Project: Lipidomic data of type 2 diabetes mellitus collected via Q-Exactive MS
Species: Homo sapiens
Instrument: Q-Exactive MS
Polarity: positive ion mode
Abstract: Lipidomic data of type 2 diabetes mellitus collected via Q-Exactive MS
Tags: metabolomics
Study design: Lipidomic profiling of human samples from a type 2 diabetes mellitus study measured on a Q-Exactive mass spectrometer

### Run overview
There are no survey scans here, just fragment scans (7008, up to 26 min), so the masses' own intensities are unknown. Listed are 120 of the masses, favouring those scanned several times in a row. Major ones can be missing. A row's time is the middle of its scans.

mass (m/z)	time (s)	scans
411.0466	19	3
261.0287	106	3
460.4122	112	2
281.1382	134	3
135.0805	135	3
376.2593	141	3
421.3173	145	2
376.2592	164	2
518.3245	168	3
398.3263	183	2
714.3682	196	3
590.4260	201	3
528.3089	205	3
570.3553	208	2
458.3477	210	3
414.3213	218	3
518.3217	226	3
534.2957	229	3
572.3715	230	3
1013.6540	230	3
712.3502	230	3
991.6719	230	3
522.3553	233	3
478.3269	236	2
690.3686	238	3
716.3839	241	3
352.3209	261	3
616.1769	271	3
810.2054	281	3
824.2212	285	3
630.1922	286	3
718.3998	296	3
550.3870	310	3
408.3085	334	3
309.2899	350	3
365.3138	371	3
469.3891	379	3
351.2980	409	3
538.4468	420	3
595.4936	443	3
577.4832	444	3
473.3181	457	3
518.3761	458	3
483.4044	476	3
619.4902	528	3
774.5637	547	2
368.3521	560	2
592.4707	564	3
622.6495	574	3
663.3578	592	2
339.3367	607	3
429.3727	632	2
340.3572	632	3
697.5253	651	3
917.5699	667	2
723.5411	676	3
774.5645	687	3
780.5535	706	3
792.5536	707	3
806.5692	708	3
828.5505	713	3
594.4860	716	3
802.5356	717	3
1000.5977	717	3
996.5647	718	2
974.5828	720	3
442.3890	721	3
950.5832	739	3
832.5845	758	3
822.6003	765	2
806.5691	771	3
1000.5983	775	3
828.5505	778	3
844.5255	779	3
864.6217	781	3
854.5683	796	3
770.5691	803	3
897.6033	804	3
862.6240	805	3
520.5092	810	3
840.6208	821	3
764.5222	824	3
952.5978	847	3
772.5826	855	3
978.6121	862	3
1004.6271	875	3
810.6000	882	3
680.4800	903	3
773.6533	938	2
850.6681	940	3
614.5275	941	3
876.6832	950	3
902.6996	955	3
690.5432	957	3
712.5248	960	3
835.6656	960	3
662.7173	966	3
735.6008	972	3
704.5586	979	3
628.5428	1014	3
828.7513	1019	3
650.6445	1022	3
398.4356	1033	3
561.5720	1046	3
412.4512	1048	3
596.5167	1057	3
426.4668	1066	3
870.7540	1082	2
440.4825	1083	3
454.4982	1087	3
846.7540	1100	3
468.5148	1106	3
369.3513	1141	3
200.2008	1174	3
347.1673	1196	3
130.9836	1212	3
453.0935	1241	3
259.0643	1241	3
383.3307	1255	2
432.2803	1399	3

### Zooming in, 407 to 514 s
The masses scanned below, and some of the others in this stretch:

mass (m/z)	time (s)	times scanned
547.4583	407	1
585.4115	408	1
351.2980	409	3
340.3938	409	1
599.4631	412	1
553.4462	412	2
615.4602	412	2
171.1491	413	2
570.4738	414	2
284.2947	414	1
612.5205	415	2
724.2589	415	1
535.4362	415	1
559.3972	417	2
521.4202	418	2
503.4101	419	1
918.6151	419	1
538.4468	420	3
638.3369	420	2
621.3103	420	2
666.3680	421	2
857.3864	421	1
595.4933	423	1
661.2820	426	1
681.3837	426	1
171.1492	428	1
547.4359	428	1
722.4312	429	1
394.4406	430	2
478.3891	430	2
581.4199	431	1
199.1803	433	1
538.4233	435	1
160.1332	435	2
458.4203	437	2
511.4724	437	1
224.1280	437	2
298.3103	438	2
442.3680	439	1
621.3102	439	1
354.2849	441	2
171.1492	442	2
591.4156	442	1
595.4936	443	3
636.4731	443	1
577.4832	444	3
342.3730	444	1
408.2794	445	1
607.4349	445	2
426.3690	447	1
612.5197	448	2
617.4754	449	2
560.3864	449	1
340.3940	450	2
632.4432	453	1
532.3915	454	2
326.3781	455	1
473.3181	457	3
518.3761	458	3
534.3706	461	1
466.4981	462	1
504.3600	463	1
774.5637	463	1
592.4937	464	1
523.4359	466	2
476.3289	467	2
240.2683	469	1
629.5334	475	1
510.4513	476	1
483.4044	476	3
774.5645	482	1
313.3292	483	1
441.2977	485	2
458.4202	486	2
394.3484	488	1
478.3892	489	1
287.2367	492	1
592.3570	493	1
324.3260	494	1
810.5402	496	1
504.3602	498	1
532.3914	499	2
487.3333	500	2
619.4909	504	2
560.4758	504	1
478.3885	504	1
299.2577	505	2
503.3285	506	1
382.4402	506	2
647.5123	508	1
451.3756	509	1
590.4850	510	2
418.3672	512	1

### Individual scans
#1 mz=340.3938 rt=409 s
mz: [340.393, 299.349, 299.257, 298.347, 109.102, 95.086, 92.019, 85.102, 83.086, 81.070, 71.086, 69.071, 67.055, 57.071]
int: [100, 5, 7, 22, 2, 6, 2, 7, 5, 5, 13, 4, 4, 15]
Composition C23H50N+; not identified further. Estimated probability 0.97.
Peaks:
  340.393: precursor
  298.347: C20H44N+
  85.102: C6H13+
  83.086: C6H11+
  71.086: C5H11+
  69.071: C5H9+
  57.071: C4H9+

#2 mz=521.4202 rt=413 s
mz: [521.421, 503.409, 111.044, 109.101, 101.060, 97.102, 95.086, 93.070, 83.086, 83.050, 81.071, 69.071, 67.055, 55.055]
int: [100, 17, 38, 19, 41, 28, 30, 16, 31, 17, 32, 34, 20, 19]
Precursor ion composition C32H57O5+; no structure assigned.
Peaks:
  521.421: precursor
  111.044: C6H7O2+
  109.101: C8H13+
  101.060: C5H9O2+
  97.102: C7H13+
  95.086: C7H11+
  93.070: C7H9+
  83.086: C6H11+
  83.050: C5H7O+
  81.071: C6H9+
  69.071: C5H9+
  67.055: C5H7+
  55.055: C4H7+

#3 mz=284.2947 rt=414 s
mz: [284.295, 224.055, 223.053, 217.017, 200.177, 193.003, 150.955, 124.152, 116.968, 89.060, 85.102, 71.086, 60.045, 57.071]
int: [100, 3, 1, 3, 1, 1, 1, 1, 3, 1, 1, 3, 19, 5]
C18H38NO+; most likely C18H37NO as [M+H]+. No structure assigned. Estimated probability 0.98.
Chance of each structure for C18H37NO [M+H]+:
  0.24 N-hexadecylacetamide, CCCCCCCCCCCCCCCCNC(C)=O
  0.76 not listed
Peaks:
  284.295: precursor
  85.102: C6H13+
  71.086: C5H11+
  60.045: C2H6NO+
  57.071: C4H9+

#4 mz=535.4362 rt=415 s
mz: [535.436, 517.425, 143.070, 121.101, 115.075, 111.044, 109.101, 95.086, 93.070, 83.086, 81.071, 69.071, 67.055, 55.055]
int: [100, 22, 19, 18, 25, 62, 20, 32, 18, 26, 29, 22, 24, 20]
Formula only (level 4): ion C33H59O5+; adduct uncertain.
Peaks:
  535.436: precursor
  517.425: C33H57O4+
  143.070: C7H11O3+
  121.101: C9H13+
  115.075: C6H11O2+
  111.044: C6H7O2+
  109.101: C8H13+
  95.086: C7H11+
  93.070: C7H9+
  83.086: C6H11+
  81.071: C6H9+
  69.071: C5H9+
  67.055: C5H7+
  55.055: C4H7+

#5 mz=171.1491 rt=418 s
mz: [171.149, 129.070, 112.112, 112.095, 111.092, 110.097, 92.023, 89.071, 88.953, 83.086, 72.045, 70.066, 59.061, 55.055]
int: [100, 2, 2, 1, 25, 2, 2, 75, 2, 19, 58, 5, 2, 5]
C9H19N2O+; most likely C9H18N2O as [M+H]+. No structure assigned. Estimated probability 0.92.
Chance of each structure for C9H18N2O [M+H]+:
  0.28 3-Cyclohexyl-1,1-dimethylurea, CN(C)C(=O)NC1CCCCC1
  0.72 not listed
Peaks:
  171.149: precursor
  111.092: C6H11N2+
  89.071: C3H9N2O+
  83.086: C6H11+
  72.045: C3H6NO+
  70.066: C4H8N+
  55.055: C4H7+

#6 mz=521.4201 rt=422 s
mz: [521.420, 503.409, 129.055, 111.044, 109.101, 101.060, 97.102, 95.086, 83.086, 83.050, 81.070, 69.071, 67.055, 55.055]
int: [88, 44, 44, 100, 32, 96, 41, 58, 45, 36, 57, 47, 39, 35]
Best ion formula, uncertain: C32H57O5+. Another ion of the same compound would help confirm this. Estimated probability 0.50.
Peaks:
  521.420: precursor
  129.055: C6H9O3+
  111.044: C6H7O2+
  109.101: C8H13+
  101.060: C5H9O2+
  97.102: C7H13+
  95.086: C7H11+
  83.086: C6H11+
  83.050: C5H7O+
  81.070: C6H9+
  69.071: C5H9+
  67.055: C5H7+
  55.055: C4H7+

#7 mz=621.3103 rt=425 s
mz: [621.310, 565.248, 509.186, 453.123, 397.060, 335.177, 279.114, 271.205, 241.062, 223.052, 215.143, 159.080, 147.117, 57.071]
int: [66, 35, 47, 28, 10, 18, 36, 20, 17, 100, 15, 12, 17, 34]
C33H51O7P2+; most likely C33H50O7P2 as [M+H]+. No structure assigned. Estimated probability 0.98.
Peaks:
  621.310: precursor
  565.248: C29H43O7P2+
  509.186: C25H35O7P2+
  397.060: C17H19O7P2+
  335.177: C12H33O6P2+
  223.052: C11H12O3P+
  215.143: C15H19O+
  159.080: C11H11O+
  147.117: C11H15+
  57.071: C4H9+

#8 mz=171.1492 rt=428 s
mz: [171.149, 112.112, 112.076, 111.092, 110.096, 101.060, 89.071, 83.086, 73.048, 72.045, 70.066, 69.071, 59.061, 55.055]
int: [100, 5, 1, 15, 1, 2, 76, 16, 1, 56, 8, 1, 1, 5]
C9H19N2O+; most likely C9H18N2O as [M+H]+. No structure assigned. Estimated probability 0.92.
Chance of each structure for C9H18N2O [M+H]+:
  0.28 3-Cyclohexyl-1,1-dimethylurea, CN(C)C(=O)NC1CCCCC1
  0.72 not listed
Peaks:
  171.149: precursor
  112.112: C7H14N+
  111.092: C6H11N2+
  89.071: C3H9N2O+
  83.086: C6H11+
  72.045: C3H6NO+
  70.066: C4H8N+
  55.055: C4H7+

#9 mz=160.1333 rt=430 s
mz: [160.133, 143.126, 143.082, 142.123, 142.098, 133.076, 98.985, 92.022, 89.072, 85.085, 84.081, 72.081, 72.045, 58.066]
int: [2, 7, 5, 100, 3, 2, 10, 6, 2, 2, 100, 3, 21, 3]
Composition C8H18NO2+; not identified further. Estimated probability 1.00.
Peaks:
  160.133: precursor
  142.123: C8H16NO+
  84.081: C5H10N+
  72.045: C3H6NO+

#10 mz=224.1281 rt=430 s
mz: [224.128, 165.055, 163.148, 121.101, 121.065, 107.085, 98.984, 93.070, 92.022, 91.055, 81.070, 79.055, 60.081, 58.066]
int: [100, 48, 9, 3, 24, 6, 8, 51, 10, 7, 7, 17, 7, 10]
Composition C12H18NO3+; not identified further. Estimated probability 1.00.
Chance of each structure for C12H18NO3 [M]+:
  0.10 tyrosine betaine, C[N+](C)(C)C(Cc1ccc(O)cc1)C(=O)O
  0.05 C[N+](C)(C)CC(OC(=O)O)c1ccccc1 (in silico)
  0.85 not listed
Peaks:
  224.128: precursor
  165.055: C9H9O3+
  121.101: C9H13+
  121.065: C8H9O+
  107.085: C8H11+
  93.070: C7H9+
  91.055: C7H7+
  81.070: C6H9+
  79.055: C6H7+
  60.081: C3H10N+
  58.066: C3H8N+

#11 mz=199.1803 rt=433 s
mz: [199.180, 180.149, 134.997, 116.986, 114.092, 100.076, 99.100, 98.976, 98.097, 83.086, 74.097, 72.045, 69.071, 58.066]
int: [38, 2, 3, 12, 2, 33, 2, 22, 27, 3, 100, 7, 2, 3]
C11H23N2O+; most likely C11H22N2O as [M+H]+. No structure assigned. Estimated probability 0.97.
Chance of each structure for C11H22N2O [M+H]+:
  0.14 3-cyclohexyl-1,1-diethylurea, CCN(CC)C(=O)NC1CCCCC1
  0.86 not listed
Peaks:
  199.180: precursor
  100.076: C5H10NO+
  98.097: C6H12N+
  74.097: C4H12N+
  72.045: C3H6NO+

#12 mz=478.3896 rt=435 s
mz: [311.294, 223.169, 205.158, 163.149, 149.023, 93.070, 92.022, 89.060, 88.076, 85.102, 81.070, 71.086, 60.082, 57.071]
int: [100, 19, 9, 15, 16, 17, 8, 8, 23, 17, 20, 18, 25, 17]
Composition C29H52NO4+; not identified further. Estimated probability 0.92.
Peaks:
  311.294: C20H39O2+
  223.169: C14H23O2+
  163.149: C12H19+
  149.023: C8H5O3+
  93.070: C7H9+
  85.102: C6H13+
  81.070: C6H9+
  71.086: C5H11+
  57.071: C4H9+

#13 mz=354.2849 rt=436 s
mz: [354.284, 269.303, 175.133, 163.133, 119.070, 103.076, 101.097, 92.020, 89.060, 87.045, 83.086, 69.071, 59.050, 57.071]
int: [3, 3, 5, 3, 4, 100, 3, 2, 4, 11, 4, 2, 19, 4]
C17H40NO6+; most likely C17H36O6 as [M+NH4]+. No structure assigned. Estimated probability 0.95. Class: Organooxygen compounds.
Chance of each structure for C17H36O6 [M+NH4]+:
  0.42 CCCCOCCOCCOCOCCOCCOCCCC
  0.58 not listed
Peaks:
  354.284: precursor
  175.133: C9H19O3+
  103.076: C5H11O2+
  87.045: C4H7O2+
  59.050: C3H7O+
  57.071: C4H9+

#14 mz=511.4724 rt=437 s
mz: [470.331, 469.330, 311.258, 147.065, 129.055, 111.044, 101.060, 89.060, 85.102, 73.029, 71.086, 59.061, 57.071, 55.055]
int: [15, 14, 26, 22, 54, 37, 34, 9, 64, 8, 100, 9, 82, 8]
Composition C32H63O4+; not identified further. Estimated probability 0.99.
Peaks:
  311.258: C19H35O3+
  147.065: C6H11O4+
  129.055: C6H9O3+
  111.044: C6H7O2+
  101.060: C5H9O2+
  85.102: C6H13+
  73.029: C3H5O2+
  71.086: C5H11+
  57.071: C4H9+
  55.055: C4H7+

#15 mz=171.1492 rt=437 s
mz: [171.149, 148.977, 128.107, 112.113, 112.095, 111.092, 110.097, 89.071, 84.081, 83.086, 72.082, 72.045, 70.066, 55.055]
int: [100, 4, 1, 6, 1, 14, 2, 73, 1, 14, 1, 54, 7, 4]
C9H19N2O+; most likely C9H18N2O as [M+H]+. No structure assigned. Estimated probability 0.92.
Chance of each structure for C9H18N2O [M+H]+:
  0.28 3-Cyclohexyl-1,1-dimethylurea, CN(C)C(=O)NC1CCCCC1
  0.72 not listed
Peaks:
  171.149: precursor
  112.113: C7H14N+
  111.092: C6H11N2+
  89.071: C3H9N2O+
  83.086: C6H11+
  72.045: C3H6NO+
  70.066: C4H8N+
  55.055: C4H7+

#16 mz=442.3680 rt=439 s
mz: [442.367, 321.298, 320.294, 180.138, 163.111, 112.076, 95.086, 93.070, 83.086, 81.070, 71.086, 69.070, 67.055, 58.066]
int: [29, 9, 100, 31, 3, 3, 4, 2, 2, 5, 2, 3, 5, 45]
Best ion formula, uncertain: C29H48NO2+.

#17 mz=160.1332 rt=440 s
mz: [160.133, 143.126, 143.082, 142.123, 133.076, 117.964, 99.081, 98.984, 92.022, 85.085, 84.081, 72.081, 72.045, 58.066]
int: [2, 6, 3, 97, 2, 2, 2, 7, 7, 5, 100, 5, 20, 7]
Composition C8H18NO2+; not identified further. Estimated probability 1.00.
Peaks:
  160.133: precursor
  142.123: C8H16NO+
  84.081: C5H10N+
  72.081: C4H10N+
  72.045: C3H6NO+
  58.066: C3H8N+

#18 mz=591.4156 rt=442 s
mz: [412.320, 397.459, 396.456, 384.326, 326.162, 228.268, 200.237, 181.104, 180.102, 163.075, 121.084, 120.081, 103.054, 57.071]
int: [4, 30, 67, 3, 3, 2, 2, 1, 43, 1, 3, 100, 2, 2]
C37H55N2O4+; most likely C37H54N2O4 as [M+H]+. No structure assigned. Estimated probability 0.93.
Chance of each structure for C37H54N2O4 [M+H]+:
  0.17 CCCCCCCCC=CCCCCCCCC(=O)NC(Cc1ccccc1)C(=O)NC(Cc1ccccc1)C(=O)OC (in silico)
  0.83 not listed
Peaks:
  180.102: C10H14NO2+
  120.081: C8H10N+

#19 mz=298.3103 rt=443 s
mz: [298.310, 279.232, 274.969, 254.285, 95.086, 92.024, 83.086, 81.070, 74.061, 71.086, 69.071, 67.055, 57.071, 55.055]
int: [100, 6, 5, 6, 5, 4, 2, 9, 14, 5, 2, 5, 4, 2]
Composition C19H40NO+; not identified further. Estimated probability 0.99.
Peaks:
  298.310: precursor
  254.285: C17H36N+
  95.086: C7H11+
  83.086: C6H11+
  81.070: C6H9+
  74.061: C3H8NO+
  71.086: C5H11+
  69.071: C5H9+
  67.055: C5H7+
  57.071: C4H9+
  55.055: C4H7+

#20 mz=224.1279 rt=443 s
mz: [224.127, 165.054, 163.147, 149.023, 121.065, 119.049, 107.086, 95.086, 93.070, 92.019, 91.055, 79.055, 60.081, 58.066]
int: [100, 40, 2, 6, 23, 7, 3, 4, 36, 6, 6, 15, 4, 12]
Composition C12H18NO3+; not identified further. Estimated probability 1.00.
Chance of each structure for C12H18NO3 [M]+:
  0.10 tyrosine betaine, C[N+](C)(C)C(Cc1ccc(O)cc1)C(=O)O
  0.05 C[N+](C)(C)CC(OC(=O)O)c1ccccc1 (in silico)
  0.85 not listed
Peaks:
  224.127: precursor
  165.054: C9H9O3+
  121.065: C8H9O+
  119.049: C8H7O+
  107.086: C8H11+
  95.086: C7H11+
  93.070: C7H9+
  91.055: C7H7+
  79.055: C6H7+
  60.081: C3H10N+
  58.066: C3H8N+

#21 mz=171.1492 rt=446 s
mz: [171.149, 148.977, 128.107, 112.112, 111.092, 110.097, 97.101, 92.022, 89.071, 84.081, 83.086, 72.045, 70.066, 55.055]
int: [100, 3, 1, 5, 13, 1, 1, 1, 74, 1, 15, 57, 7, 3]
C9H19N2O+; most likely C9H18N2O as [M+H]+. No structure assigned. Estimated probability 0.92.
Chance of each structure for C9H18N2O [M+H]+:
  0.28 3-Cyclohexyl-1,1-dimethylurea, CN(C)C(=O)NC1CCCCC1
  0.72 not listed
Peaks:
  171.149: precursor
  112.112: C7H14N+
  111.092: C6H11N2+
  89.071: C3H9N2O+
  83.086: C6H11+
  72.045: C3H6NO+
  70.066: C4H8N+

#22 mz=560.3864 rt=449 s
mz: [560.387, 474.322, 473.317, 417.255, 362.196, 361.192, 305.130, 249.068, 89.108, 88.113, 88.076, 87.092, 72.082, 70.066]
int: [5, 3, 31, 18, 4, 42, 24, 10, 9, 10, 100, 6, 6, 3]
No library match. Formula: undetermined. Fragments with one fitting formula: 89.108 C4H13N2+, 88.113 C5H14N+, 88.076 C4H10NO+, 87.092 C4H11N2+, 72.082 C4H10N+.

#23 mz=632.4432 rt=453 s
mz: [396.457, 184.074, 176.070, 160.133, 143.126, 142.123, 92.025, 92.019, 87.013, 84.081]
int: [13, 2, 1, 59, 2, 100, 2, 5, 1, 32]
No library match. Formula: undetermined. Fragments with one fitting formula: 160.133 C8H18NO2+, 142.123 C8H16NO+, 84.081 C5H10N+.

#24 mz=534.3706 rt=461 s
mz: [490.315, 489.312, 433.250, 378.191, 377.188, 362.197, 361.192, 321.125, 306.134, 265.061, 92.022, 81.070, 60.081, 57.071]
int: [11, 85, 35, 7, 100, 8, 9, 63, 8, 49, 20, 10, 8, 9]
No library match. Formula: undetermined. Fragments with one fitting formula: 81.070 C6H9+, 60.081 C3H10N+.

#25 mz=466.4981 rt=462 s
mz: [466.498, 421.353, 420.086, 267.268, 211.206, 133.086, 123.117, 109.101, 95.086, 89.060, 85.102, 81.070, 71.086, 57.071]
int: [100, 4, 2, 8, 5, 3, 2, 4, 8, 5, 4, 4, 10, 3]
C31H64NO+; most likely C31H64NO as [M]+. No structure assigned. Estimated probability 0.75.
Chance of each structure for C31H64NO [M]+:
  0.17 CCCCCCCCCCCCCC(=O)CCCC[N+](C)(C)CCCCCCCCCCC (in silico)
  0.83 not listed
Peaks:
  466.498: precursor
  267.268: C18H35O+
  211.206: C14H27O+
  123.117: C9H15+
  109.101: C8H13+
  95.086: C7H11+
  85.102: C6H13+
  81.070: C6H9+
  71.086: C5H11+
  57.071: C4H9+

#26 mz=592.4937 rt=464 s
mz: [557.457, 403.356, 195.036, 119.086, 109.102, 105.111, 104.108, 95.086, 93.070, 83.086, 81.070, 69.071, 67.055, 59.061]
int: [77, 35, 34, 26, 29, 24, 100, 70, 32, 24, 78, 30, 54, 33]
Composition C36H66NO5+; not identified further. Estimated probability 0.93.
Peaks:
  557.457: C36H61O4+
  119.086: C9H11+
  109.102: C8H13+
  95.086: C7H11+
  93.070: C7H9+
  83.086: C6H11+
  81.070: C6H9+
  69.071: C5H9+
  67.055: C5H7+

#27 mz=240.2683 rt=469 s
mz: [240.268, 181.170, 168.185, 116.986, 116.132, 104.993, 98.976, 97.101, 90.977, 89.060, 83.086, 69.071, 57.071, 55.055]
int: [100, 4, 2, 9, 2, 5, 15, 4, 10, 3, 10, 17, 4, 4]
Composition C16H34N+; not identified further.

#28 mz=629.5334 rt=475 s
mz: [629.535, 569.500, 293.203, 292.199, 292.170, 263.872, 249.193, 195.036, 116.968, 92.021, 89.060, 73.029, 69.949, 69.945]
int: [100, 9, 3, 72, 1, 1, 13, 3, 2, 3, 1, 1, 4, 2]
Best ion formula, uncertain: C36H70N4NaO3+.

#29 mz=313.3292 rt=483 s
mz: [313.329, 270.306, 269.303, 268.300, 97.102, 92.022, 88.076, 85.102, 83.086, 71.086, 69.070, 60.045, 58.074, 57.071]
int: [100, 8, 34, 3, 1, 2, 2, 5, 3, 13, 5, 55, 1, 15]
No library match. Formula: undetermined. Fragments with one fitting formula: 85.102 C6H13+, 83.086 C6H11+, 71.086 C5H11+, 69.070 C5H9+.

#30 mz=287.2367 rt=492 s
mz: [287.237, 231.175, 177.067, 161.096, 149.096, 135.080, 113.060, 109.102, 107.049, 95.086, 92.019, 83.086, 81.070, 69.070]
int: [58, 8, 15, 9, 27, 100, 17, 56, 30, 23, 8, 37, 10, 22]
Composition C20H31O+; not identified further. Estimated probability 1.00.
Peaks:
  287.237: precursor
  231.175: C16H23O+
  161.096: C11H13O+
  149.096: C10H13O+
  135.080: C9H11O+
  109.102: C8H13+
  107.049: C7H7O+
  95.086: C7H11+
  83.086: C6H11+
  81.070: C6H9+
  69.070: C5H9+

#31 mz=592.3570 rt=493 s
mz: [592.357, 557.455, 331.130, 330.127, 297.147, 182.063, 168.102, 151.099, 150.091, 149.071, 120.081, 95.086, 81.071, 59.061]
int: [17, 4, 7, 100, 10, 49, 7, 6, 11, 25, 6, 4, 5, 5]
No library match. Formula: undetermined. Fragments with one fitting formula: 149.071 C8H9N2O+, 120.081 C8H10N+, 81.071 C6H9+.

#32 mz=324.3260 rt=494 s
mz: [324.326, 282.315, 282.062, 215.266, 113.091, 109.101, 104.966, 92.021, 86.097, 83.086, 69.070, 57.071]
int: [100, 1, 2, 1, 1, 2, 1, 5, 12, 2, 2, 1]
Composition C21H42NO+; not identified further. Estimated probability 0.97.
Chance of each structure for C21H41NO [M+H]+:
  0.22 1-piperidin-1-ylhexadecan-1-one, CCCCCCCCCCCCCCCC(=O)N1CCCCC1
  0.78 not listed
Peaks:
  324.326: precursor
  109.101: C8H13+
  86.097: C5H12N+
  83.086: C6H11+
  69.070: C5H9+
  57.071: C4H9+

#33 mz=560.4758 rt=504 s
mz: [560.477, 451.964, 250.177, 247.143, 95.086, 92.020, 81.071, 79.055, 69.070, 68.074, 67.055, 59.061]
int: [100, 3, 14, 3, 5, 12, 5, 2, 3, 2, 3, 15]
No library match. Formula: undetermined. Fragments with one fitting formula: 95.086 C7H11+, 81.071 C6H9+, 79.055 C6H7+, 69.070 C5H9+, 67.055 C5H7+, 59.061 C2H7N2+.

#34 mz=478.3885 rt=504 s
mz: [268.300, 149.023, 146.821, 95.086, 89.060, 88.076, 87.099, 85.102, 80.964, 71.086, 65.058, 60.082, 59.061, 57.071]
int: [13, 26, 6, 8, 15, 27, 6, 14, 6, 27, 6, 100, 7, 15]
Best ion formula, uncertain: C29H52NO4+. Estimated probability 0.60.
Peaks:
  268.300: C18H38N+
  149.023: C8H5O3+
  95.086: C7H11+
  85.102: C6H13+
  71.086: C5H11+
  57.071: C4H9+

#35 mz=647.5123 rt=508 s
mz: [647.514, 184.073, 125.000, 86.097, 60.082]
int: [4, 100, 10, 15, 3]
C35H72N2O6P+; most likely C35H71N2O6P as [M+H]+. No structure assigned. Estimated probability 1.00. Class: Sphingolipids.
Peaks:
  647.514: precursor
  184.073: C5H15NO4P+
  125.000: C2H6O4P+
  86.097: C5H12N+

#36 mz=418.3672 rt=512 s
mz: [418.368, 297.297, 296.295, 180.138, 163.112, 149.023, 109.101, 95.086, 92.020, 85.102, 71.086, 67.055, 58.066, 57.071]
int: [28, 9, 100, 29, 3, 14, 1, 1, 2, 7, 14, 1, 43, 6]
Best ion formula, uncertain: C27H48NO2+.

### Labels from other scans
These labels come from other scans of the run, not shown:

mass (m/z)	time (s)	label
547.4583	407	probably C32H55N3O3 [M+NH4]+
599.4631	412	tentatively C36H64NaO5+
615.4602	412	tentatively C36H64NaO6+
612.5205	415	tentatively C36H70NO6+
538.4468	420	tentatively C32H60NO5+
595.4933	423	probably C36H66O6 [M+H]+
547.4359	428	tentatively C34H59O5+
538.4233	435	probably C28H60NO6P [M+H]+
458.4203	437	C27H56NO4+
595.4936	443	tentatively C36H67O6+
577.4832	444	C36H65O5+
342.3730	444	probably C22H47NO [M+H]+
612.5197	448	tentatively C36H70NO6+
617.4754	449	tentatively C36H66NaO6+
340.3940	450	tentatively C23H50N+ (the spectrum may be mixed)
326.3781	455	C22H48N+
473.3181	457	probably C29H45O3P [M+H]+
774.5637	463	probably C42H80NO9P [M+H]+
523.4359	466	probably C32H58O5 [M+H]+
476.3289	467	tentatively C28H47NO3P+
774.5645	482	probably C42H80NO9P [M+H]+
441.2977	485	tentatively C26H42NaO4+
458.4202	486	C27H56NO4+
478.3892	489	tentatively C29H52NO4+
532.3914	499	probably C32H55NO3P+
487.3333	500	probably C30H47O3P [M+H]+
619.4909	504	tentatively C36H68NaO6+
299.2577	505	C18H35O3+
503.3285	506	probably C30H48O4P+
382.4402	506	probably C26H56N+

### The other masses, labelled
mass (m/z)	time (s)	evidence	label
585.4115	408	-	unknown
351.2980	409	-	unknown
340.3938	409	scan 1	C23H50N+
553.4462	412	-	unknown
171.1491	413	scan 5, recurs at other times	probably C9H18N2O [M+H]+ (perhaps background, or a peak's tail)
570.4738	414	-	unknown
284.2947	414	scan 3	probably C18H37NO [M+H]+
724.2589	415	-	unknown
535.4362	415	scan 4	C33H59O5+
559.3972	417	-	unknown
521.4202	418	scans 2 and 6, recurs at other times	C32H57O5+ (perhaps background, or a peak's tail)
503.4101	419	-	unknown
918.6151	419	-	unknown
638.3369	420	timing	probably [M+NH4]+ of the molecule that gives 621.3103 (C33H50O7P2)
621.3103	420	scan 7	probably C33H50O7P2 [M+H]+
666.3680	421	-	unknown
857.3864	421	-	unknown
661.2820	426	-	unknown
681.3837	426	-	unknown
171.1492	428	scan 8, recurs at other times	probably C9H18N2O [M+H]+ (perhaps background, or a peak's tail)
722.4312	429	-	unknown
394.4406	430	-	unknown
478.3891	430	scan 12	C29H52NO4+
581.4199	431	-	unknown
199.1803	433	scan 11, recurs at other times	probably C11H22N2O [M+H]+ (perhaps background, or a peak's tail)
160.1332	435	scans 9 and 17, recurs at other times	C8H18NO2+ (perhaps background, or a peak's tail)
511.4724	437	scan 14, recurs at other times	C32H63O4+ (perhaps background, or a peak's tail)
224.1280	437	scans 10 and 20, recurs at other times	C12H18NO3+ (perhaps background, or a peak's tail)
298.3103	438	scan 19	C19H40NO+
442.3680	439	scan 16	tentatively C29H48NO2+
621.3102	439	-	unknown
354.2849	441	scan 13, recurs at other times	probably C17H36O6 [M+NH4]+ (perhaps background, or a peak's tail)
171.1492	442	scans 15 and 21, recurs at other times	probably C9H18N2O [M+H]+ (perhaps background, or a peak's tail)
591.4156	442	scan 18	probably C37H54N2O4 [M+H]+
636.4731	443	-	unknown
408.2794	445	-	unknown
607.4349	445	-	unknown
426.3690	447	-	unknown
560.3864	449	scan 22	unknown
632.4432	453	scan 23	unknown
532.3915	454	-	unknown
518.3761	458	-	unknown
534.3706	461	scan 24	unknown
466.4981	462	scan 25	probably C31H64NO [M]+
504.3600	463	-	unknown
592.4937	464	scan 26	C36H66NO5+
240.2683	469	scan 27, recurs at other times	probably C16H34N+ (perhaps background, or a peak's tail)
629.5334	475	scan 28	tentatively C36H70N4NaO3+
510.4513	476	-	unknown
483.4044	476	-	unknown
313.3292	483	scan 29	unknown
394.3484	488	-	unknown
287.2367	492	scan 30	C20H31O+
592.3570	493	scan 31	unknown
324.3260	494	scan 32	C21H42NO+
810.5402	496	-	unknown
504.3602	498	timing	probably [M+NH4]+ of the molecule that gives 487.3333 (C30H47O3P)
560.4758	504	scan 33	unknown
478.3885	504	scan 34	tentatively C29H52NO4+
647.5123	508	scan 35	probably C35H71N2O6P [M+H]+
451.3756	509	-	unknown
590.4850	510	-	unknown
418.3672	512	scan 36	tentatively C27H48NO2+

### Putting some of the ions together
- At 420 s, 2 masses probably come from one molecule, C33H50O7P2: 621.3103 [M+H]+ and 638.3369 [M+NH4]+.
- At 500 s, 2 masses probably come from one molecule, C30H47O3P: 487.3333 [M+H]+ and 504.3602 [M+NH4]+.